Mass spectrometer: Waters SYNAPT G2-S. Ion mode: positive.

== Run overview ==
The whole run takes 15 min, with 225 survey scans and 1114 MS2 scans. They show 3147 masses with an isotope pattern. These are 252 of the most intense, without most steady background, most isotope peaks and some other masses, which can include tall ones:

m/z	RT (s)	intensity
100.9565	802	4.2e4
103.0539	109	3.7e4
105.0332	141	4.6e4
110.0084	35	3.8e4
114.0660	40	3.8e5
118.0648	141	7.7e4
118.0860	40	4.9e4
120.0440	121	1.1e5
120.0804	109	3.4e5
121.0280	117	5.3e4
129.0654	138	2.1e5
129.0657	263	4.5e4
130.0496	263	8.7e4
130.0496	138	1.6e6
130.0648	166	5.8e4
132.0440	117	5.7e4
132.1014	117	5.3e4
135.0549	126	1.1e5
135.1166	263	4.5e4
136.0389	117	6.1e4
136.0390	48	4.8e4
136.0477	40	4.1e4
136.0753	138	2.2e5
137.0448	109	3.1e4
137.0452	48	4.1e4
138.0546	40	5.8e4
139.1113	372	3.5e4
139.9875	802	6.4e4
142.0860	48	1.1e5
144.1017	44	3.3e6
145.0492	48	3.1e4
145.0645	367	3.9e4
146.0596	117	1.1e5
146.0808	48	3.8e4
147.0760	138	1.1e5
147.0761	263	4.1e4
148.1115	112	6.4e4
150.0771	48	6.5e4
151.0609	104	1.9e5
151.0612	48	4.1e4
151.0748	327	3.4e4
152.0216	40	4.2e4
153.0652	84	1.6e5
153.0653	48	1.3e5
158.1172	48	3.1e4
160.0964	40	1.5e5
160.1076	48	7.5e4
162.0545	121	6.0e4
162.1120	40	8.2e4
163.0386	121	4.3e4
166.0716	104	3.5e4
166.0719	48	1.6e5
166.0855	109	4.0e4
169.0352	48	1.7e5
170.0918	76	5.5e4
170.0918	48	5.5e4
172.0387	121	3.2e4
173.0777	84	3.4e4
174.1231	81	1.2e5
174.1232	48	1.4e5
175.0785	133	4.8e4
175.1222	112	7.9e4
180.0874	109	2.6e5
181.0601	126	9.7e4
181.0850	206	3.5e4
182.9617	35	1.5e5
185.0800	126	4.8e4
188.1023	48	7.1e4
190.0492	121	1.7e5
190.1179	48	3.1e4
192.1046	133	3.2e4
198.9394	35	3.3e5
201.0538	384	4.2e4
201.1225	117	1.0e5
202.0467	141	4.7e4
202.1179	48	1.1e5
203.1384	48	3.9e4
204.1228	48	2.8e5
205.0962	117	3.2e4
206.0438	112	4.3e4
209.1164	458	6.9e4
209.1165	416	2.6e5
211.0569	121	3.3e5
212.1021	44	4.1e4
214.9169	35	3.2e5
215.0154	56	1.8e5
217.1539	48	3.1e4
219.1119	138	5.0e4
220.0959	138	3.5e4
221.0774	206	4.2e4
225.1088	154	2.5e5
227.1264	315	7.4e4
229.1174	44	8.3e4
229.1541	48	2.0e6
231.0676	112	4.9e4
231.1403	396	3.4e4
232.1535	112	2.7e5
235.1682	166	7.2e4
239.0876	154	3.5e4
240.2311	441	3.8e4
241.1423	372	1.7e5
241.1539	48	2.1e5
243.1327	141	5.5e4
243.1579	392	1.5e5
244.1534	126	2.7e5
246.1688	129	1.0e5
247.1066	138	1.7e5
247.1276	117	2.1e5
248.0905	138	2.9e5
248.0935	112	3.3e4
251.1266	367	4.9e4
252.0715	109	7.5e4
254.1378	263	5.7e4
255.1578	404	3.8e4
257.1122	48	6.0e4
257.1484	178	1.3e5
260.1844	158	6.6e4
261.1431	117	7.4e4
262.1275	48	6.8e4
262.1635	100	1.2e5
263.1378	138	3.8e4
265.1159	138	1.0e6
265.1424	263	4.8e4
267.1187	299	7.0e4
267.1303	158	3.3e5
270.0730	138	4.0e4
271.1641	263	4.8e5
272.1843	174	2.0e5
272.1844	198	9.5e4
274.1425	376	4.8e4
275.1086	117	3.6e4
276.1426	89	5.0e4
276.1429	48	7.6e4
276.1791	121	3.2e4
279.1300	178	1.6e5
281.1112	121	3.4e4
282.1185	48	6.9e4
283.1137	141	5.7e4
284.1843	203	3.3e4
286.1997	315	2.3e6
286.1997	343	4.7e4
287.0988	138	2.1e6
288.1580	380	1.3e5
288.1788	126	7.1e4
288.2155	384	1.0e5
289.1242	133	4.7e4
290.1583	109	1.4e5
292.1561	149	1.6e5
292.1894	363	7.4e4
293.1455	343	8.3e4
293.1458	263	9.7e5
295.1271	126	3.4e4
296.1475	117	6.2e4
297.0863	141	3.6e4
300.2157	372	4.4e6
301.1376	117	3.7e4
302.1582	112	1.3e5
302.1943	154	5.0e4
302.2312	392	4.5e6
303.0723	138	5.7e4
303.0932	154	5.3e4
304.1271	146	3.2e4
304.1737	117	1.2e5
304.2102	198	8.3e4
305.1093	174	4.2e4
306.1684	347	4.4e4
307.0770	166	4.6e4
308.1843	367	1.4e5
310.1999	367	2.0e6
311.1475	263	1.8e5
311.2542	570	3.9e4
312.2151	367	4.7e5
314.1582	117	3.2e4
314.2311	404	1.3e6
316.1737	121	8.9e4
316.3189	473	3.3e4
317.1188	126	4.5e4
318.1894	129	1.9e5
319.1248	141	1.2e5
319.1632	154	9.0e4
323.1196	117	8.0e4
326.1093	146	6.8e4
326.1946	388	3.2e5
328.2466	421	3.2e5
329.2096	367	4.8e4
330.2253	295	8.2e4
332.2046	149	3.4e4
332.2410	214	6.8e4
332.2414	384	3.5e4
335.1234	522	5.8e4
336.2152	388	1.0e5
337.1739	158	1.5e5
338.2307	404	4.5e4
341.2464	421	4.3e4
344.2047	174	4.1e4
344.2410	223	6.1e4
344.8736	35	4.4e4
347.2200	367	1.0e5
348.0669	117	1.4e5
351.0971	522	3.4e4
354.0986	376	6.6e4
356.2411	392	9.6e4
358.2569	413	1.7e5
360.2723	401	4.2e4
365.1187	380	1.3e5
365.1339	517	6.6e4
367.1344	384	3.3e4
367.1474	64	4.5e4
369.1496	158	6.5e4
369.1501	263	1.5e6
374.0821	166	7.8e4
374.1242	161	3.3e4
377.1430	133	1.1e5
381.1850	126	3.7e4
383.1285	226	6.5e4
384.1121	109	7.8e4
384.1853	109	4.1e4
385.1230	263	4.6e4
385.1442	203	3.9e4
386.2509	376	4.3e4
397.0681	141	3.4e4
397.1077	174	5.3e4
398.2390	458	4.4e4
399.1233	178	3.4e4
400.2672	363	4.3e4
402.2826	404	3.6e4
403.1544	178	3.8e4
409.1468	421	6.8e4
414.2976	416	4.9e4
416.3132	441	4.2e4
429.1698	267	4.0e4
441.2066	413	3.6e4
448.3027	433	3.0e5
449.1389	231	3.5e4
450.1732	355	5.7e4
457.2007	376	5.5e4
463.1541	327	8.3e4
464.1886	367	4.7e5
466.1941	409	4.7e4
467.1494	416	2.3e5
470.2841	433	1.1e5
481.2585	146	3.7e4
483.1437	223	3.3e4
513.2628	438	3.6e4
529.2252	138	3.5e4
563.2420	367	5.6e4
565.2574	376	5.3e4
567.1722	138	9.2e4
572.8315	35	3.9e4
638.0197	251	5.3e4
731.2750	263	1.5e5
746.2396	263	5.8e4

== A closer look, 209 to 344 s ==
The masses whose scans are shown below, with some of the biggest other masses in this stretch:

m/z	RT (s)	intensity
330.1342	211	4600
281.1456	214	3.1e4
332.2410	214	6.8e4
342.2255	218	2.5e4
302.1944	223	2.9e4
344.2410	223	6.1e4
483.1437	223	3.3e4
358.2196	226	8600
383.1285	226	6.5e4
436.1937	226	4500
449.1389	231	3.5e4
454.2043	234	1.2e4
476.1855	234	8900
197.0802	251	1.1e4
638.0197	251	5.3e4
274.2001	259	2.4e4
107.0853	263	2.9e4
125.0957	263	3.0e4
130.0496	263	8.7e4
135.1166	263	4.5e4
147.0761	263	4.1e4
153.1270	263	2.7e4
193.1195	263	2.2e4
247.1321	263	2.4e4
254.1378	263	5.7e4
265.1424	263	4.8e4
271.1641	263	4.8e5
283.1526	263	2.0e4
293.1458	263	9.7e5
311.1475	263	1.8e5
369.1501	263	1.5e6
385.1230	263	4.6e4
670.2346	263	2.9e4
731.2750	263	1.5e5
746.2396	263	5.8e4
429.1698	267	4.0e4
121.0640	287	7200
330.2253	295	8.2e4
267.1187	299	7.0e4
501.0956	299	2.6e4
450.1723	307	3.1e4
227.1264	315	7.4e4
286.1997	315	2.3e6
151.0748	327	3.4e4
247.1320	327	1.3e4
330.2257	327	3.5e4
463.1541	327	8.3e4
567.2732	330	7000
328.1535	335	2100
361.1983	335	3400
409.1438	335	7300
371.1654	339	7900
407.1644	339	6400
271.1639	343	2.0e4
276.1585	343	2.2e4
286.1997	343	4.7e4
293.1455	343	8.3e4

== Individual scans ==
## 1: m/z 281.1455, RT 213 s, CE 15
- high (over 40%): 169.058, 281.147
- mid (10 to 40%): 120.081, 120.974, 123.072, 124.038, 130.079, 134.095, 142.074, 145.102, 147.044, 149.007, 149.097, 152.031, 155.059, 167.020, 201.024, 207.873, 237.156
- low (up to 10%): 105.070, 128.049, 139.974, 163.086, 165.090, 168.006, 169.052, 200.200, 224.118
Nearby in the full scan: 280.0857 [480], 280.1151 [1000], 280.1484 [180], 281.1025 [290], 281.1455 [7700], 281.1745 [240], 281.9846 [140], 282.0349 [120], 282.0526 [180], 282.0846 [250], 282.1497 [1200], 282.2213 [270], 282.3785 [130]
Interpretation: Losses from the precursor: CO2 to 237.156.

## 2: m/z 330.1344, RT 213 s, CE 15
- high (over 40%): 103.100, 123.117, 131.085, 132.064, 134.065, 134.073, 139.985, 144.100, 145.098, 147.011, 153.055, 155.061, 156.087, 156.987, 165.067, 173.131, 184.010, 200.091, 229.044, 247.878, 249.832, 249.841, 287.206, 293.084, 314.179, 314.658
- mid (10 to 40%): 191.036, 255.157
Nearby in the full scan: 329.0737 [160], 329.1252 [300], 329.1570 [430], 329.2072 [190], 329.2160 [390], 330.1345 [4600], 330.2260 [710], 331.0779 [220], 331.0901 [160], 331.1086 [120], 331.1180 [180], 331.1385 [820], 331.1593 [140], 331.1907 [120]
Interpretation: Composition C15H24NO5S+; not identified further. This scan alone may not settle the call. Some main peaks are unassigned, so the spectrum may be mixed.

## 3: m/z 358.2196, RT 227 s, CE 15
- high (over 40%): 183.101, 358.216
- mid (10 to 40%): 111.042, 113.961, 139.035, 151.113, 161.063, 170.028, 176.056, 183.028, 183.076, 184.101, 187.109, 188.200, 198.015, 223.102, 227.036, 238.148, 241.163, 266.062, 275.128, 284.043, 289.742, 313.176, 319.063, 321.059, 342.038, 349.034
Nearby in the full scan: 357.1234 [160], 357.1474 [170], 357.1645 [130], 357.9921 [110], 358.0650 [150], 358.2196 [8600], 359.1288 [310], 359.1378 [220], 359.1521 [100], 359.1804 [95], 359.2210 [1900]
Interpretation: Fragments with one fitting formula: 151.113 C10H15O+.

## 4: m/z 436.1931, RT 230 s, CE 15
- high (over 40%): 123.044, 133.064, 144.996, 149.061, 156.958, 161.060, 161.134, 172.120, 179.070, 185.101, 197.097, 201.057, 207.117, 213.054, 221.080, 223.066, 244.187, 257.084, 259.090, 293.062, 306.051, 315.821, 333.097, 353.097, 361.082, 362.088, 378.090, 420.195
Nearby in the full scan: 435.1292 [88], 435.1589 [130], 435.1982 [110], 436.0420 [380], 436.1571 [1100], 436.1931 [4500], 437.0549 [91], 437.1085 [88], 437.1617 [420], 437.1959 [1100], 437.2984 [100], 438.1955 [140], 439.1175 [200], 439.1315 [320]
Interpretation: Composition C22H30NO8+; not identified further. This scan alone may not settle the call.

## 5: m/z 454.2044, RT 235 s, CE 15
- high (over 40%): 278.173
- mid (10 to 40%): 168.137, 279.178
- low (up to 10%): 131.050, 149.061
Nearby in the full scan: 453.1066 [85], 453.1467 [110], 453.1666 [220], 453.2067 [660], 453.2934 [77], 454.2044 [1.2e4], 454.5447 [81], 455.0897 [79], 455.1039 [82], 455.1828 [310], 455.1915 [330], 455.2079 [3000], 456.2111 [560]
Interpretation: Composition C22H32NO9+; not identified further. Confidence 0.96. Class: Organooxygen compounds.
Peaks:
- 131.050 C9H7O+
- 149.061 C9H9O2+

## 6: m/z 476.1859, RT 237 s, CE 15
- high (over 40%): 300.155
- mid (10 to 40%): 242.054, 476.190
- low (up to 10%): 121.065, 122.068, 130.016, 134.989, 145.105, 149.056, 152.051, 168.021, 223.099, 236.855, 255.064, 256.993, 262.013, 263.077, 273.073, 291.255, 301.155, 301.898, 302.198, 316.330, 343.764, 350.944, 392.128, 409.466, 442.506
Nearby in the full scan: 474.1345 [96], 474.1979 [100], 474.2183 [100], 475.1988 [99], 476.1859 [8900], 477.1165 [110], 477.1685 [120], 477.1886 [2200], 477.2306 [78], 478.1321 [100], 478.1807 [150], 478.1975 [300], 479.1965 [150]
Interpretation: C22H31NNaO9+; most likely C22H31NO9 as [M+Na]+. No structure assigned. Another ion of the same compound would help confirm this. Confidence 0.72.
Peaks:
- 121.065 C8H9O+
- 263.077 C10H15O8+
- 273.073 C13H14NaO5+
- 302.198 C15H28NO5+
- 476.190 C22H31NNaO9+ (precursor)

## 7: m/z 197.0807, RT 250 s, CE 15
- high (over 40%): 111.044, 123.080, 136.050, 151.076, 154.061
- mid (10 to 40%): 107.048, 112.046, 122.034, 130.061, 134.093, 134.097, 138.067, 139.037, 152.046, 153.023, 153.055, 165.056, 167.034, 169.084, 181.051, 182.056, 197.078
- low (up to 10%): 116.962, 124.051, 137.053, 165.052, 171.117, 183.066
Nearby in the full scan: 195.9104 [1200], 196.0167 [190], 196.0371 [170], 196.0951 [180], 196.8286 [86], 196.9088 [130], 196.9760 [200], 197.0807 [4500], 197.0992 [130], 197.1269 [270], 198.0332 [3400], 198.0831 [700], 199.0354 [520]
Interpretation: C10H13O4+; most likely C10H12O4 as [M+H]+. No structure assigned. Confidence 0.92.
Ranked candidates for C10H12O4 [M+H]+:
- 2,6-dimethoxy-3,5-dimethylcyclohexa-2,5-diene-1,4-dione, COC1=C(C)C(=O)C(C)=C(OC)C1=O 0.08
- p-Benzoquinone, 2,5-dimethoxy-3,6-dimethyl-, COC1=C(C)C(=O)C(OC)=C(C)C1=O 0.05
- Aurantiogliocladin, COC1=C(OC)C(=O)C(C)=C(C)C1=O 0.04
- 2-hydroxy-4,6-dimethoxy-3-methylbenzaldehyde, COc1cc(OC)c(C=O)c(O)c1C 0.04
- none of these 0.79
Peaks:
- 107.048 C7H7O+ loss of C3H6O3
- 111.044 C6H7O2+ loss of C4H6O2
- 123.080 C8H11O+ loss of C2H2O3
- 151.076 C9H11O2+ loss of CH2O2
- 153.055 C8H9O3+ loss of C2H4O
- 167.034 C8H7O4+ loss of C2H6
- 181.051 C9H9O4+ loss of CH4
- 183.066 C9H11O4+ loss of CH2

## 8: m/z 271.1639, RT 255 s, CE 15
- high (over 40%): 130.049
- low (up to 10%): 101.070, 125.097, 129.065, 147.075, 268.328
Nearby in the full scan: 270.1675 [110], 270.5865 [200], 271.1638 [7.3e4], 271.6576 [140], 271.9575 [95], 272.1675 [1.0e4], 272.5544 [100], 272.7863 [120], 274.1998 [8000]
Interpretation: C13H23N2O4+; most likely C13H22N2O4 as [M+H]+. No structure assigned. Confidence 0.91. Class: Carboxylic acids and derivatives.
Peaks:
- 101.070 C4H9N2O+
- 125.097 C8H13O+
- 129.065 C5H9N2O2+
- 130.049 C5H8NO3+

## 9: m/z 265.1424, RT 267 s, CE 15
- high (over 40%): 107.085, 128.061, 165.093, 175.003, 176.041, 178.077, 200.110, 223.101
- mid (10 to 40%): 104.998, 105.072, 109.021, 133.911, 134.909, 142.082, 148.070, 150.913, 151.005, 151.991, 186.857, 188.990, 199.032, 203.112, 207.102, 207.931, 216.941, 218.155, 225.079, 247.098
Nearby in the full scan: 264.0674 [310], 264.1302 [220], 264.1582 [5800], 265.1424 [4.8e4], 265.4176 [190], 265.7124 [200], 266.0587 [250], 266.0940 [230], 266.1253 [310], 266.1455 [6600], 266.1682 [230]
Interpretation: Composition C15H21O4+; not identified further. This scan alone may not settle the call. Some main peaks are unassigned, so the spectrum may be mixed.

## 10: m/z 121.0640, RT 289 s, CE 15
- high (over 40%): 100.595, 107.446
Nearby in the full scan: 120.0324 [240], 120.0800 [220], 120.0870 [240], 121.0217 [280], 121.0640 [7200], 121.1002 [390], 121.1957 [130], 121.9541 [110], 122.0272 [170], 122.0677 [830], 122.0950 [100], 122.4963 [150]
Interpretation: Ion formula probably C8H9O+. Possibly formed in the source. Some main peaks are unassigned, so the spectrum may be mixed.

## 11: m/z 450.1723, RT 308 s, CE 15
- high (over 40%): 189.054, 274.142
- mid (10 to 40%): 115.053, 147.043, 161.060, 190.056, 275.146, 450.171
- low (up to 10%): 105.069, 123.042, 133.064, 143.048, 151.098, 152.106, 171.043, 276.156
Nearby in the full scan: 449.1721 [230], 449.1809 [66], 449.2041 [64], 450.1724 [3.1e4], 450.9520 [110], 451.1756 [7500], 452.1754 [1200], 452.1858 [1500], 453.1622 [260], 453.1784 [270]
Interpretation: C22H28NO9+; most likely C22H27NO9 as [M+H]+. No structure assigned. Confidence 0.99. Class: Organooxygen compounds.
Ranked candidates for C22H27NO9 [M+H]+:
- O=C(O)C1OC(Oc2cc(C=CC=CC(=O)N3CCCCC3)ccc2O)C(O)C(O)C1O 0.17
- O=C(O)C1OC(Oc2ccc(C=CC=CC(=O)N3CCCCC3)cc2O)C(O)C(O)C1O (in silico) 0.06
- none of these 0.77
Peaks:
- 105.069 C8H9+
- 115.053 C9H7+
- 133.064 C9H9O+
- 143.048 C10H7O+
- 147.043 C9H7O2+
- 152.106 C9H14NO+
- 161.060 C10H9O2+
- 171.043 C11H7O2+
- 189.054 C11H9O3+
- 274.142 C16H20NO3+
- 450.171 C22H28NO9+ (precursor)

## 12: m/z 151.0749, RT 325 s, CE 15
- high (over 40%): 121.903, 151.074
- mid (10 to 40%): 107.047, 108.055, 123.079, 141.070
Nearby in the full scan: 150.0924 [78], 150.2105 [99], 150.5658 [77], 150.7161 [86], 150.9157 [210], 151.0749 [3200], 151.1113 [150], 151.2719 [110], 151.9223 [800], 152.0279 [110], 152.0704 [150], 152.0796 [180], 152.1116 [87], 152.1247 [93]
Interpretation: Composition C9H11O2+; not identified further. This scan alone may not settle the call. Some main peaks are unassigned, so the spectrum may be mixed.

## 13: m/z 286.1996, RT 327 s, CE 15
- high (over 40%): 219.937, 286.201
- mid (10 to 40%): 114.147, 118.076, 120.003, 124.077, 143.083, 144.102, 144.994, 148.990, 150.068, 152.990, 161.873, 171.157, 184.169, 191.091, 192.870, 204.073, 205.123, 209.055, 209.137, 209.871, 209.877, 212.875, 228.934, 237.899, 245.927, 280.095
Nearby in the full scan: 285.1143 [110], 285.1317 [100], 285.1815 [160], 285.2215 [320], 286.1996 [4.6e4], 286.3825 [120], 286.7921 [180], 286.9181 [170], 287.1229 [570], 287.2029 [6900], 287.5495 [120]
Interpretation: Ion formula probably C15H28NO4+. This scan alone may not settle the call. Some main peaks are unassigned, so the spectrum may be mixed.

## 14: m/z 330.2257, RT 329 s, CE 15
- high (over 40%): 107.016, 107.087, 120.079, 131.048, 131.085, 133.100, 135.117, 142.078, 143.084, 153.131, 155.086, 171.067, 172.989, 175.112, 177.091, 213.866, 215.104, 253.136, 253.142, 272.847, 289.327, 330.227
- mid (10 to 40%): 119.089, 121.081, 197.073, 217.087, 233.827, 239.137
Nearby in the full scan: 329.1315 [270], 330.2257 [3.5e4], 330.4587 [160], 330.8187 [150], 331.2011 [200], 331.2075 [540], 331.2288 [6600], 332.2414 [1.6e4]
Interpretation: Ion formula probably C17H32NO5+. This scan alone may not settle the call. Some main peaks are unassigned, so the spectrum may be mixed.

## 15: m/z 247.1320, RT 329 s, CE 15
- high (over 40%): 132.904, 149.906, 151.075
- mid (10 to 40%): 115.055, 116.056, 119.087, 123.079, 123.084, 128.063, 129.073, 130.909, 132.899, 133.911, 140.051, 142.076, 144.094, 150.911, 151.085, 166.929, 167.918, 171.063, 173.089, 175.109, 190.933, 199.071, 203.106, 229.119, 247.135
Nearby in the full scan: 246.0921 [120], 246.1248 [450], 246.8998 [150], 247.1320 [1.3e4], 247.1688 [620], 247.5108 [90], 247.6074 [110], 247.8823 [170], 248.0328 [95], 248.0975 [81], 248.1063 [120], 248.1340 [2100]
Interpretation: Ion formula probably C15H19O3+. Some main peaks are unassigned, so the spectrum may be mixed.

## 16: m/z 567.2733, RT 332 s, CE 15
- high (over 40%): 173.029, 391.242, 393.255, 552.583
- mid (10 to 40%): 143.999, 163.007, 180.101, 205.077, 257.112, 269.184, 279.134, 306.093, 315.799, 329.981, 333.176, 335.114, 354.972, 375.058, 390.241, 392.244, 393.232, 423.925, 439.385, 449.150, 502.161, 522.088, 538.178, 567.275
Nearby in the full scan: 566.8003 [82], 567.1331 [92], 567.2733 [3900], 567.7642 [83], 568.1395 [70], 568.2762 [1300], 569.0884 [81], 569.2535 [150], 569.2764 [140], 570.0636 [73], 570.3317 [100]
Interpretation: Ion formula probably C27H44NaO11+. This scan alone may not settle the call. Some main peaks are unassigned, so the spectrum may be mixed.

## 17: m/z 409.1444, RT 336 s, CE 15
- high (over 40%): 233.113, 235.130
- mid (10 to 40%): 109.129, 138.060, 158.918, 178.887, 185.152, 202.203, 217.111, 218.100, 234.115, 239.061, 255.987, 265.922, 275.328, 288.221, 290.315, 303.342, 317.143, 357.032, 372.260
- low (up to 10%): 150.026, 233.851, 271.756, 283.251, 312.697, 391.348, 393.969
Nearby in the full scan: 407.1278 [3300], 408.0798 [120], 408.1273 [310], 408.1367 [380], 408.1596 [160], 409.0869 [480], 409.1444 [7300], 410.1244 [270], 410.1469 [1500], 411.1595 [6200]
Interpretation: Losses from the precursor: C6H8O6 to 233.113.

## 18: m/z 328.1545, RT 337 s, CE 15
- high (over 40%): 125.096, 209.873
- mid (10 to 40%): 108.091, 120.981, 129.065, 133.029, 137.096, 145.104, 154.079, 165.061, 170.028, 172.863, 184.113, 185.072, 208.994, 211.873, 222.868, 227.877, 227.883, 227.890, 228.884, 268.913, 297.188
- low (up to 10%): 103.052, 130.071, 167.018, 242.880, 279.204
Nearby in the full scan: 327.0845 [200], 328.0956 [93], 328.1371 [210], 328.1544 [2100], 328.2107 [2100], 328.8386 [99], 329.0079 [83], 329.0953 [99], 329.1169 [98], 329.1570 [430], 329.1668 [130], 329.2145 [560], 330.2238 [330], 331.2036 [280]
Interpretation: Ion formula probably C17H23NNaO4+. Another ion of the same compound would help confirm this. Some main peaks are unassigned, so the spectrum may be mixed. The spectrum may be mixed.

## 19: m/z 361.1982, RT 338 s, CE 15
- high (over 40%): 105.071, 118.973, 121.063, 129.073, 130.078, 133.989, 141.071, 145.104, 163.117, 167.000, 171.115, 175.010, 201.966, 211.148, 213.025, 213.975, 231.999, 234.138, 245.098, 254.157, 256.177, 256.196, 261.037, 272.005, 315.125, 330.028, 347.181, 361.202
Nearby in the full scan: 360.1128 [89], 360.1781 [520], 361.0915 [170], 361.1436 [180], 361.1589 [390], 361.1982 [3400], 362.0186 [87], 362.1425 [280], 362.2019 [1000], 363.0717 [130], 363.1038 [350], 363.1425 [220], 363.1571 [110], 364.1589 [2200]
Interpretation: Ion formula probably C21H29O5+. This scan alone may not settle the call. Some main peaks are unassigned, so the spectrum may be mixed.

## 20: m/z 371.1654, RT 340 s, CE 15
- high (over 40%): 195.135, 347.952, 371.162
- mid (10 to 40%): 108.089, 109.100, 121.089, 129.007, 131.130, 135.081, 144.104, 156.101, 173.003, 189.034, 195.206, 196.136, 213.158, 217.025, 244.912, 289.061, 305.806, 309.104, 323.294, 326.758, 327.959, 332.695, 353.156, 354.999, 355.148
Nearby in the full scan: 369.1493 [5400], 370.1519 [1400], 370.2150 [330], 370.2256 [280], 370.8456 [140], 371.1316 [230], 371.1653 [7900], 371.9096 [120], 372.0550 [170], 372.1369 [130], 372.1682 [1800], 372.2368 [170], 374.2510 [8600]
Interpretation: Losses from the precursor: H2O to 353.156, C6H8O6 to 195.135. Fragments with one fitting formula: 135.081 C9H11O+, 131.130 C5H15N4+.

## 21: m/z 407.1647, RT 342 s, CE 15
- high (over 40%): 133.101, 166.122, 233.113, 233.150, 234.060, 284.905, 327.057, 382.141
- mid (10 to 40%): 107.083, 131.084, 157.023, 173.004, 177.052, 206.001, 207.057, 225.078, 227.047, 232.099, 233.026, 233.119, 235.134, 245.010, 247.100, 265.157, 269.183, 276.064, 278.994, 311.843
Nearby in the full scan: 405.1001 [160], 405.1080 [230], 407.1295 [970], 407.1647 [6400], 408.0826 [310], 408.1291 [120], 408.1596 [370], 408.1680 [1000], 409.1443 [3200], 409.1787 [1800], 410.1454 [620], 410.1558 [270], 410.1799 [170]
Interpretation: Fragments with one fitting formula: 133.101 C10H13+.

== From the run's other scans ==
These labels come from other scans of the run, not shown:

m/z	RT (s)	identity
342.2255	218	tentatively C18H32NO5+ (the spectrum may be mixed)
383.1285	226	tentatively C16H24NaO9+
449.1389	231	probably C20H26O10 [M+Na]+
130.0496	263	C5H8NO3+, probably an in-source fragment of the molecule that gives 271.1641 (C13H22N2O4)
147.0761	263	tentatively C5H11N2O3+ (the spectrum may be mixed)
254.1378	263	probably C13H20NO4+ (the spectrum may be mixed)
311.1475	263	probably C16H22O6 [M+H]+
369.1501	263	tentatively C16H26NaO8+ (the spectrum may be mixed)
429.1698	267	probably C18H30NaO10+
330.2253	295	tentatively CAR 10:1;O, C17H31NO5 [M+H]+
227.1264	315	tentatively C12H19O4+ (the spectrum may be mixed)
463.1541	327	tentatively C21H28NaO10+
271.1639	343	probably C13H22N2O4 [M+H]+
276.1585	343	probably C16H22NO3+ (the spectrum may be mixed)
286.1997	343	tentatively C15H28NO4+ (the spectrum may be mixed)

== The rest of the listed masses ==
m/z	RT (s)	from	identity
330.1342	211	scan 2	probably C15H24NO5S+ (the spectrum may be mixed)
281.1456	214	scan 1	no label
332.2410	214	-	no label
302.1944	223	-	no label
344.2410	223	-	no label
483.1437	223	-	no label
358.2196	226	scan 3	no label
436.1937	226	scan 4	probably C22H30NO8+
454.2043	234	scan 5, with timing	probably [M+H]+ of the molecule that gives 476.1855 (C22H31NO9)
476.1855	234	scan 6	probably C22H31NO9 [M+Na]+
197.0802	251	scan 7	probably C10H12O4 [M+H]+
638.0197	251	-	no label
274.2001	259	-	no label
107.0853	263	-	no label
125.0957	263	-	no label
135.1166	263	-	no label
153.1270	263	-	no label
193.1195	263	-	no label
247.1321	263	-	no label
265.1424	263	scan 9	probably C15H21O4+ (the spectrum may be mixed)
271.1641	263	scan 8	probably C13H22N2O4 [M+H]+
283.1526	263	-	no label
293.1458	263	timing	probably [M+Na]+ of the molecule that gives 271.1641 (C13H22N2O4)
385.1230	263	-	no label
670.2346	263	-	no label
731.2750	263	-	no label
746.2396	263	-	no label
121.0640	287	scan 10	tentatively C8H9O+ (the spectrum may be mixed)
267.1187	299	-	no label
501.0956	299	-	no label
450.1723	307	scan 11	probably C22H27NO9 [M+H]+
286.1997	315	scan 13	tentatively C15H28NO4+ (the spectrum may be mixed)
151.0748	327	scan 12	probably C9H11O2+ (the spectrum may be mixed)
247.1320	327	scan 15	tentatively C15H19O3+ (the spectrum may be mixed)
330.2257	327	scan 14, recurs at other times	tentatively C17H32NO5+ (the spectrum may be mixed) (perhaps background, or a peak's tail)
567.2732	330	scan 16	tentatively C27H44NaO11+ (the spectrum may be mixed)
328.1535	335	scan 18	tentatively C17H23NNaO4+ (the spectrum may be mixed)
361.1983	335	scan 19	tentatively C21H29O5+ (the spectrum may be mixed)
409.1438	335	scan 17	no label
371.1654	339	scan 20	no label
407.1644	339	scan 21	no label
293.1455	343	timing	probably [M+Na]+ of the molecule that gives 271.1639 (C13H22N2O4)

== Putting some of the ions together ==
- At 234 s, 2 masses probably come from one molecule, C22H31NO9: 476.1855 [M+Na]+ and 454.2043 [M+H]+.
- At 263 s, 3 masses probably come from one molecule, C13H22N2O4: 271.1641 [M+H]+, 293.1458 [M+Na]+ and 130.0496 fragment.
- At 343 s, 2 masses probably come from one molecule, C13H22N2O4: 271.1639 [M+H]+ and 293.1455 [M+Na]+.